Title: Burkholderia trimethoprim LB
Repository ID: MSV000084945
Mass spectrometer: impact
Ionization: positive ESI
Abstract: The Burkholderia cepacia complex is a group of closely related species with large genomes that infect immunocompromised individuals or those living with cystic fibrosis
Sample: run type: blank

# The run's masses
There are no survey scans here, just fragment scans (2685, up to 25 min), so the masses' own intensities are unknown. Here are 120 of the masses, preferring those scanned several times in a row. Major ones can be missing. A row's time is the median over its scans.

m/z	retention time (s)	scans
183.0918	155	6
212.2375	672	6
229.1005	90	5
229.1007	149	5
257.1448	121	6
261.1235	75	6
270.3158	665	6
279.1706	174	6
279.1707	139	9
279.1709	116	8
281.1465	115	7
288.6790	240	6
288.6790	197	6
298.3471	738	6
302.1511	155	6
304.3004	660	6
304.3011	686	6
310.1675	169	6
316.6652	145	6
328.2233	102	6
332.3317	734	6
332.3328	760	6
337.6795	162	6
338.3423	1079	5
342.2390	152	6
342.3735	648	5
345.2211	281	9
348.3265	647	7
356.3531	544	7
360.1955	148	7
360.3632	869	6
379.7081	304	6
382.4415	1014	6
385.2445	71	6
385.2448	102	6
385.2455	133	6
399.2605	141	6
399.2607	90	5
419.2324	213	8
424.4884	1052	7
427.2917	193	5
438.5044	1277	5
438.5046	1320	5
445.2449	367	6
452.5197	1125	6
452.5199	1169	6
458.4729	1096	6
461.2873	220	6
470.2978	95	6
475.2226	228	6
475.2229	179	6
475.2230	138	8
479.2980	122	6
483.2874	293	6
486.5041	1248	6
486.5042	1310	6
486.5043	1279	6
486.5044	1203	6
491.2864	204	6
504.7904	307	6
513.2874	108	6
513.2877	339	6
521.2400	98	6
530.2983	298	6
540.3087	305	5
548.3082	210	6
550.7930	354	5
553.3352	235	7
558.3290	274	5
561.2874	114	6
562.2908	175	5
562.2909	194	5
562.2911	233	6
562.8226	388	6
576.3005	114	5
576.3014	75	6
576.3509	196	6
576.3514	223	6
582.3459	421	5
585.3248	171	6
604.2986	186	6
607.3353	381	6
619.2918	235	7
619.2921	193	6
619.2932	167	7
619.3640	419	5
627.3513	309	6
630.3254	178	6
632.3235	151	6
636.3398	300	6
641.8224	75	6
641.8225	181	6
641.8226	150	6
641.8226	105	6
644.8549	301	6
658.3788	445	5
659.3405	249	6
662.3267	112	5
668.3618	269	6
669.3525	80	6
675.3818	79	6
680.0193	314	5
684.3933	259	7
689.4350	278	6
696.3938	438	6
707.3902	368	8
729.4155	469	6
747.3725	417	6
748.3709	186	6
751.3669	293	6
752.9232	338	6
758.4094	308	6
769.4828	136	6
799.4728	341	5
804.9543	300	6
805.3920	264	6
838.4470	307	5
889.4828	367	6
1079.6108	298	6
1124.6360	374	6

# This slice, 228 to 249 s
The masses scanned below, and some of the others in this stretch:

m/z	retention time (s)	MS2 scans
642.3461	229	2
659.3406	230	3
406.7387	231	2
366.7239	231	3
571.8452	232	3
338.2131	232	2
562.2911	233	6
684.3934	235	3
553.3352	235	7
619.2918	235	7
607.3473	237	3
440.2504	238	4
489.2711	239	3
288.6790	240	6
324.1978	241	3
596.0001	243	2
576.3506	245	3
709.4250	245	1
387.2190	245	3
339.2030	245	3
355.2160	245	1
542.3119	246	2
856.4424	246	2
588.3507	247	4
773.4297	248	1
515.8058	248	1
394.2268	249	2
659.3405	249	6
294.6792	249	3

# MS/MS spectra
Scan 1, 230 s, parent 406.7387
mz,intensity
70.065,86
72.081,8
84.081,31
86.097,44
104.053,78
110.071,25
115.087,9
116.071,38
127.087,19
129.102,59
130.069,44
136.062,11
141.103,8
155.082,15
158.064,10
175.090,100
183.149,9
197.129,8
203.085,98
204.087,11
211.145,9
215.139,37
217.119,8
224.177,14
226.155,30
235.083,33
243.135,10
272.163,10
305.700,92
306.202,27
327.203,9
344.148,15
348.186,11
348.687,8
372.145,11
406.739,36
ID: Small ions: 155.082 C7H11N2O2+, 141.103 C7H13N2O+, 136.062 C5H6N5+, 129.102 C6H13N2O+, 127.087 C6H11N2O+, 116.071 C5H10NO2+, 115.087 C5H11N2O+, 110.071 C5H8N3+, 86.097 C5H12N+, 84.081 C5H10N+, 72.081 C4H10N+, 70.065 C4H8N+. Often a marker: 110.071 (histidine immonium), 86.097 (leucine or isoleucine immonium), 84.081 (lysine or pipecolate immonium); isomers are possible. No confident formula. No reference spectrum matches.

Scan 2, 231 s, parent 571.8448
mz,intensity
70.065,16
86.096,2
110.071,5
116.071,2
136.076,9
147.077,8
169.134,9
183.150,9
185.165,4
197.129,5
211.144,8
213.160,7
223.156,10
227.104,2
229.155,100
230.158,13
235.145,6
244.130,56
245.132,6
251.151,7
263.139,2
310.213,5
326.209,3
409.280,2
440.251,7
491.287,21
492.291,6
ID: Small ions: 169.134 C9H17N2O+, 147.077 C5H11N2O3+, 136.076 C8H10NO+, 110.071 C5H8N3+, 70.065 C4H8N+. Often a marker: 70.065 (proline immonium); isomers are possible. No confident formula. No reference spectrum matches.

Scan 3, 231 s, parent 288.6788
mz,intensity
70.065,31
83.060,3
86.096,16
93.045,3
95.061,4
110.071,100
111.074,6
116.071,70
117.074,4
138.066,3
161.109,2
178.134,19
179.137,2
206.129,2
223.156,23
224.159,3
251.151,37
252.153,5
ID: Small ions: 86.096 C5H12N+, 70.065 C4H8N+. Often a marker: 86.096 (leucine or isoleucine immonium), 70.065 (proline immonium); isomers are possible. No confident formula. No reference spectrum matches.

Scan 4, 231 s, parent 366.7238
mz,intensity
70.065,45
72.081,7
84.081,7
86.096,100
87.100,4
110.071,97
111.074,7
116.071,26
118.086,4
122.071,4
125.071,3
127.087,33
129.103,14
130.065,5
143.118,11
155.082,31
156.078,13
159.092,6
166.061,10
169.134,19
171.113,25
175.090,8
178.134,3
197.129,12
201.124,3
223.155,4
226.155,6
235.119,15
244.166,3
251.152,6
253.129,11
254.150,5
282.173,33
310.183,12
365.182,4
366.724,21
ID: Small ions: 155.082 C7H11N2O2+, 143.118 C7H15N2O+, 129.103 C6H13N2O+, 127.087 C6H11N2O+, 116.071 C5H10NO2+, 110.071 C5H8N3+, 86.096 C5H12N+, 84.081 C5H10N+, 72.081 C4H10N+, 70.065 C4H8N+. Often a marker: 110.071 (histidine immonium), 86.096 (leucine or isoleucine immonium), 70.065 (proline immonium); isomers are possible. No confident formula. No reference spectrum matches.

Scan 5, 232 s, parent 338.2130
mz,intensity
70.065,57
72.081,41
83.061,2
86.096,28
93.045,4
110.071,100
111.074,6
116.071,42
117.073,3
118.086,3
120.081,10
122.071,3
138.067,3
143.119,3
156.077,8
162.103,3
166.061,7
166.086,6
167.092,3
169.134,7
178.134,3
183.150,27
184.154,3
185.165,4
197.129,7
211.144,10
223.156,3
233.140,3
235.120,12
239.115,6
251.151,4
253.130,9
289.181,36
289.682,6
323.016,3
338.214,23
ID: Small ions: 116.071 C5H10NO2+, 110.071 C5H8N3+, 86.096 C5H12N+, 72.081 C4H10N+, 70.065 C4H8N+. Often a marker: 110.071 (histidine immonium), 86.096 (leucine or isoleucine immonium), 70.065 (proline immonium); isomers are possible. No confident formula. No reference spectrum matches.

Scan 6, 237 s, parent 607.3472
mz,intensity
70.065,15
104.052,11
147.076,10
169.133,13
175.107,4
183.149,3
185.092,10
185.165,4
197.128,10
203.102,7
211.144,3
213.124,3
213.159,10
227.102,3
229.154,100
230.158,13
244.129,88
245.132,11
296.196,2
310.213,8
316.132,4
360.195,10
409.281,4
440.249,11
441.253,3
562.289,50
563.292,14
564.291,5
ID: Precursor loses C2H7N to 562.289. Small ions: 147.076 C5H11N2O3+, 70.065 C4H8N+. Often a marker: 70.065 (proline immonium); isomers are possible. Ranked ion formulas (unconfirmed): C26H51N6O8S+, score 0.10. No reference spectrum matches.

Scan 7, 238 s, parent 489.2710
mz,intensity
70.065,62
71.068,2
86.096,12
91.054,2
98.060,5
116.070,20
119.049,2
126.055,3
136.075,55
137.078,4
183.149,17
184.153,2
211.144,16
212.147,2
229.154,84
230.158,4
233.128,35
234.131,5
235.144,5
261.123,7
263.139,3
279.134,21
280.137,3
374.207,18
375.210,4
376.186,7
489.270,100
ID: Tentatively CC(C)CC(N)C(=O)N1CCCC1C(=O)NC(Cc1ccc(O)cc1)C(=O)N1CCCC1C(=O)O or a related isomer (C25H36N4O6, [M+H]+). Confidence 0.52. Class: Polypeptides.
Peaks:
- 70.065 C4H8N+
- 86.096 C5H12N+
- 98.060 C5H8NO+
- 116.070 C5H10NO2+
- 136.075 C8H10NO+
- 211.144 C11H19N2O2+
- 229.154 C11H21N2O3+
- 233.128 C13H17N2O2+
- 235.144 C13H19N2O2+
- 261.123 C14H17N2O3+
- 279.134 C14H19N2O4+
- 374.207 C20H28N3O4+
- 376.186 C19H26N3O5+
- 489.270 precursor
Chance of each structure for C25H36N4O6 [M+H]+:
- 0.11 CC(C)CC(N)C(=O)N1CCCC1C(=O)NC(Cc1ccc(O)cc1)C(=O)N1CCCC1C(=O)O
- 0.89 other

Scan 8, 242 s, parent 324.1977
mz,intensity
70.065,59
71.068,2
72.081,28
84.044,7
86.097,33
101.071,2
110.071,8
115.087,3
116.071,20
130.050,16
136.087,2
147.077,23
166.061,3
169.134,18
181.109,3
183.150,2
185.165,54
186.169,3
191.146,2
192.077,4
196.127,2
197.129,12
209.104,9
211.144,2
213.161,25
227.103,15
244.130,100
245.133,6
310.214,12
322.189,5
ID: Small ions: 116.071 C5H10NO2+, 110.071 C5H8N3+, 86.097 C5H12N+, 84.044 C4H6NO+, 72.081 C4H10N+, 70.065 C4H8N+. Often a marker: 86.097 (leucine or isoleucine immonium), 70.065 (proline immonium); isomers are possible. No confident formula. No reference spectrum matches.

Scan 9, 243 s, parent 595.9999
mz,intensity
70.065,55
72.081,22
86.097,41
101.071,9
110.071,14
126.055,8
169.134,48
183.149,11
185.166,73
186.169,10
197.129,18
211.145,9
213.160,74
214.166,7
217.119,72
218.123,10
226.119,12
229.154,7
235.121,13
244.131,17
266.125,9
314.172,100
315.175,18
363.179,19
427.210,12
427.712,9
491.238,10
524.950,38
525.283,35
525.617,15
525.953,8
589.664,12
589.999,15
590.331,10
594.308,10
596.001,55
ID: Small ions: 169.134 C9H17N2O+, 126.055 C6H8NO2+, 110.071 C5H8N3+, 101.071 C4H9N2O+, 86.097 C5H12N+, 72.081 C4H10N+, 70.065 C4H8N+. Often a marker: 86.097 (leucine or isoleucine immonium), 70.065 (proline immonium); isomers are possible. No confident formula. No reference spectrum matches.

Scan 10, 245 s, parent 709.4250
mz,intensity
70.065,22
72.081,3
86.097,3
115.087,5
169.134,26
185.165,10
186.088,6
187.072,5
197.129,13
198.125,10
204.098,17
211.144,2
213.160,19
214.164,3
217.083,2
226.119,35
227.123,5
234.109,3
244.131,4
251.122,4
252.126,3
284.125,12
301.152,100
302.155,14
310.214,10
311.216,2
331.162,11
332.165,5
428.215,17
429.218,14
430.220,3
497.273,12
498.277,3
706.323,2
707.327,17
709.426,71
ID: Ion C33H57N8O9+, likely [M+H]+ of C33H56N8O9; structure open. Confidence 0.83. Class: Polypeptides.
Peaks:
- 70.065 C4H8N+
- 115.087 C5H11N2O+
- 169.134 C9H17N2O+
- 185.165 C10H21N2O+
- 186.088 C7H12N3O3+
- 197.129 C10H17N2O2+
- 213.160 C11H21N2O2+
- 226.119 C10H16N3O3+
- 429.218 C16H29N8O6+
- 709.426 precursor

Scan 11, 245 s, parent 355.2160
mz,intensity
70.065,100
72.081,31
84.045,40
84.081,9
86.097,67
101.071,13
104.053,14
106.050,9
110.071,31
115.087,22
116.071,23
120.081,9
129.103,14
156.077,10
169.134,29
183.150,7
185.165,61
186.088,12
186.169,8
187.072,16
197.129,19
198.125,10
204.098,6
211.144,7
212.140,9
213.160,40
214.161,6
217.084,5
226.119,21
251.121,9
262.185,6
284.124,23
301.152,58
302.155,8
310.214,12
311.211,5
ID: Small ions: 169.134 C9H17N2O+, 129.103 C6H13N2O+, 116.071 C5H10NO2+, 115.087 C5H11N2O+, 110.071 C5H8N3+, 106.050 C3H8NO3+, 101.071 C4H9N2O+, 86.097 C5H12N+, 84.081 C5H10N+, 84.045 C4H6NO+, 72.081 C4H10N+, 70.065 C4H8N+. Often a marker: 110.071 (histidine immonium), 86.097 (leucine or isoleucine immonium), 84.045 (glutamate or glutamine fragment); isomers are possible. No confident formula. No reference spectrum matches.

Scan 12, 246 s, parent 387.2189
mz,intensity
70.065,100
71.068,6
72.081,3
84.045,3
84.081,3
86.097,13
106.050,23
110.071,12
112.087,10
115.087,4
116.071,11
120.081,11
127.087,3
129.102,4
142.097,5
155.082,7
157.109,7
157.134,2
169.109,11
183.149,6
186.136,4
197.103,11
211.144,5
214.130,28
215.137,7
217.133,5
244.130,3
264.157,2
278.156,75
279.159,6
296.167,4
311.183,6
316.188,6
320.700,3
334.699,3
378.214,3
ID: Small ions: 155.082 C7H11N2O2+, 116.071 C5H10NO2+, 112.087 C5H10N3+, 110.071 C5H8N3+, 106.050 C3H8NO3+, 86.097 C5H12N+, 70.065 C4H8N+. Often a marker: 70.065 (proline immonium); isomers are possible. No confident formula. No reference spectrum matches.

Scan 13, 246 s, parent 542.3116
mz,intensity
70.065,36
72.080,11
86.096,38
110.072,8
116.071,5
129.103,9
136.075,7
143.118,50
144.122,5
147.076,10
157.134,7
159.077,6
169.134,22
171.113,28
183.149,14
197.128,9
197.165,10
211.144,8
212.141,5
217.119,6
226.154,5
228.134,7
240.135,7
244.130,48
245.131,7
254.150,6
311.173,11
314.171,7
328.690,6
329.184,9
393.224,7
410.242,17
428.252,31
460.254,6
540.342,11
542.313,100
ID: Small ions: 171.113 C8H15N2O2+, 169.134 C9H17N2O+, 159.077 C6H11N2O3+, 147.076 C5H11N2O3+, 143.118 C7H15N2O+, 136.075 C8H10NO+, 129.103 C6H13N2O+, 116.071 C5H10NO2+, 86.096 C5H12N+, 72.080 C4H10N+, 70.065 C4H8N+. Often a marker: 86.096 (leucine or isoleucine immonium), 70.065 (proline immonium); isomers are possible. No confident formula. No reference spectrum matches.

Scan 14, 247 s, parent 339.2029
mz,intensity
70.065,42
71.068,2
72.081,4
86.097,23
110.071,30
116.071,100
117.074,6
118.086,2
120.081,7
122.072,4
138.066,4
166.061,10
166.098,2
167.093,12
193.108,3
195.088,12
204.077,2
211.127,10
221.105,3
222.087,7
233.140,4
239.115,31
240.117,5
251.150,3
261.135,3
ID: Small ions: 116.071 C5H10NO2+, 110.071 C5H8N3+, 86.097 C5H12N+, 70.065 C4H8N+. Often a marker: 110.071 (histidine immonium), 86.097 (leucine or isoleucine immonium), 70.065 (proline immonium); isomers are possible. Ranked ion formulas (unconfirmed): C16H27N4O4+, score 0.49. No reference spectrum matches.

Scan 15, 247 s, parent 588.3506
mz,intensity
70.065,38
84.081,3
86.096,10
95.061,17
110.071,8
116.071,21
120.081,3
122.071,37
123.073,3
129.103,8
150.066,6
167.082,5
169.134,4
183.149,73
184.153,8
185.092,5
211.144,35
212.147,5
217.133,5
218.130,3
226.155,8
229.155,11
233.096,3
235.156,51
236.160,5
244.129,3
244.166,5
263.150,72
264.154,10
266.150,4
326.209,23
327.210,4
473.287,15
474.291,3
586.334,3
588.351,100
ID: Ion C29H46N7O6+, likely [M+H]+ of C29H45N7O6; structure open. Confidence 0.72.
Peaks:
- 70.065 C4H8N+
- 84.081 C5H10N+
- 86.096 C5H12N+
- 95.061 C5H7N2+
- 110.071 C5H8N3+
- 116.071 C5H10NO2+
- 122.071 C6H8N3+
- 129.103 C6H13N2O+
- 150.066 C7H8N3O+
- 167.082 C8H11N2O2+
- 169.134 C9H17N2O+
- 185.092 C8H13N2O3+
- 211.144 C11H19N2O2+
- 217.133 C13H17N2O+
- 226.155 C11H20N3O2+
- 229.155 C11H21N2O3+
- 233.096 C17H13O+
- 235.156 C12H19N4O+
- 244.129 C10H18N3O4+
- 244.166 C11H22N3O3+
- 263.150 C13H19N4O2+
- 266.150 C13H20N3O3+
- 473.287 C24H37N6O4+
- 588.351 precursor

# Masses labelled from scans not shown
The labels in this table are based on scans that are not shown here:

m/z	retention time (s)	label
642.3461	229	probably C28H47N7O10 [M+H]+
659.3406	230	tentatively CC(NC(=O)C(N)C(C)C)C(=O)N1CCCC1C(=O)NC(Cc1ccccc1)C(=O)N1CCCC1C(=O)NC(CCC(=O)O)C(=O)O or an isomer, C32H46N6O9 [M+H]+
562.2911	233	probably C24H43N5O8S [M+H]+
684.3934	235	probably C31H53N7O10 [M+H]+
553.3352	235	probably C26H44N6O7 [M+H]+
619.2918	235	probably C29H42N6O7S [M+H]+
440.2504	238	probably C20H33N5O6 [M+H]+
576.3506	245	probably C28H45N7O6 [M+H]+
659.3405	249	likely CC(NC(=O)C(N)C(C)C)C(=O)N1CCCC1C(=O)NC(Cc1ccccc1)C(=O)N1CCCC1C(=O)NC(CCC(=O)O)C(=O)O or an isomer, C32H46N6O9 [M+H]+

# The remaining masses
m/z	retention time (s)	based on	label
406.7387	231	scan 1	not assigned
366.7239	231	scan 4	not assigned
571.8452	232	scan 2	not assigned
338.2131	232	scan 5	not assigned
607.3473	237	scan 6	not assigned
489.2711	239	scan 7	tentatively CC(C)CC(N)C(=O)N1CCCC1C(=O)NC(Cc1ccc(O)cc1)C(=O)N1CCCC1C(=O)O or an isomer, C25H36N4O6 [M+H]+
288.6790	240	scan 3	not assigned
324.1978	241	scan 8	not assigned
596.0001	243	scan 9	not assigned
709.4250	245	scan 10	probably C33H56N8O9 [M+H]+
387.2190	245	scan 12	not assigned
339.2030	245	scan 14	not assigned
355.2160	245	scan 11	not assigned
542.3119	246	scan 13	not assigned
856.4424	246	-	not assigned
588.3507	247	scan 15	probably C29H45N7O6 [M+H]+
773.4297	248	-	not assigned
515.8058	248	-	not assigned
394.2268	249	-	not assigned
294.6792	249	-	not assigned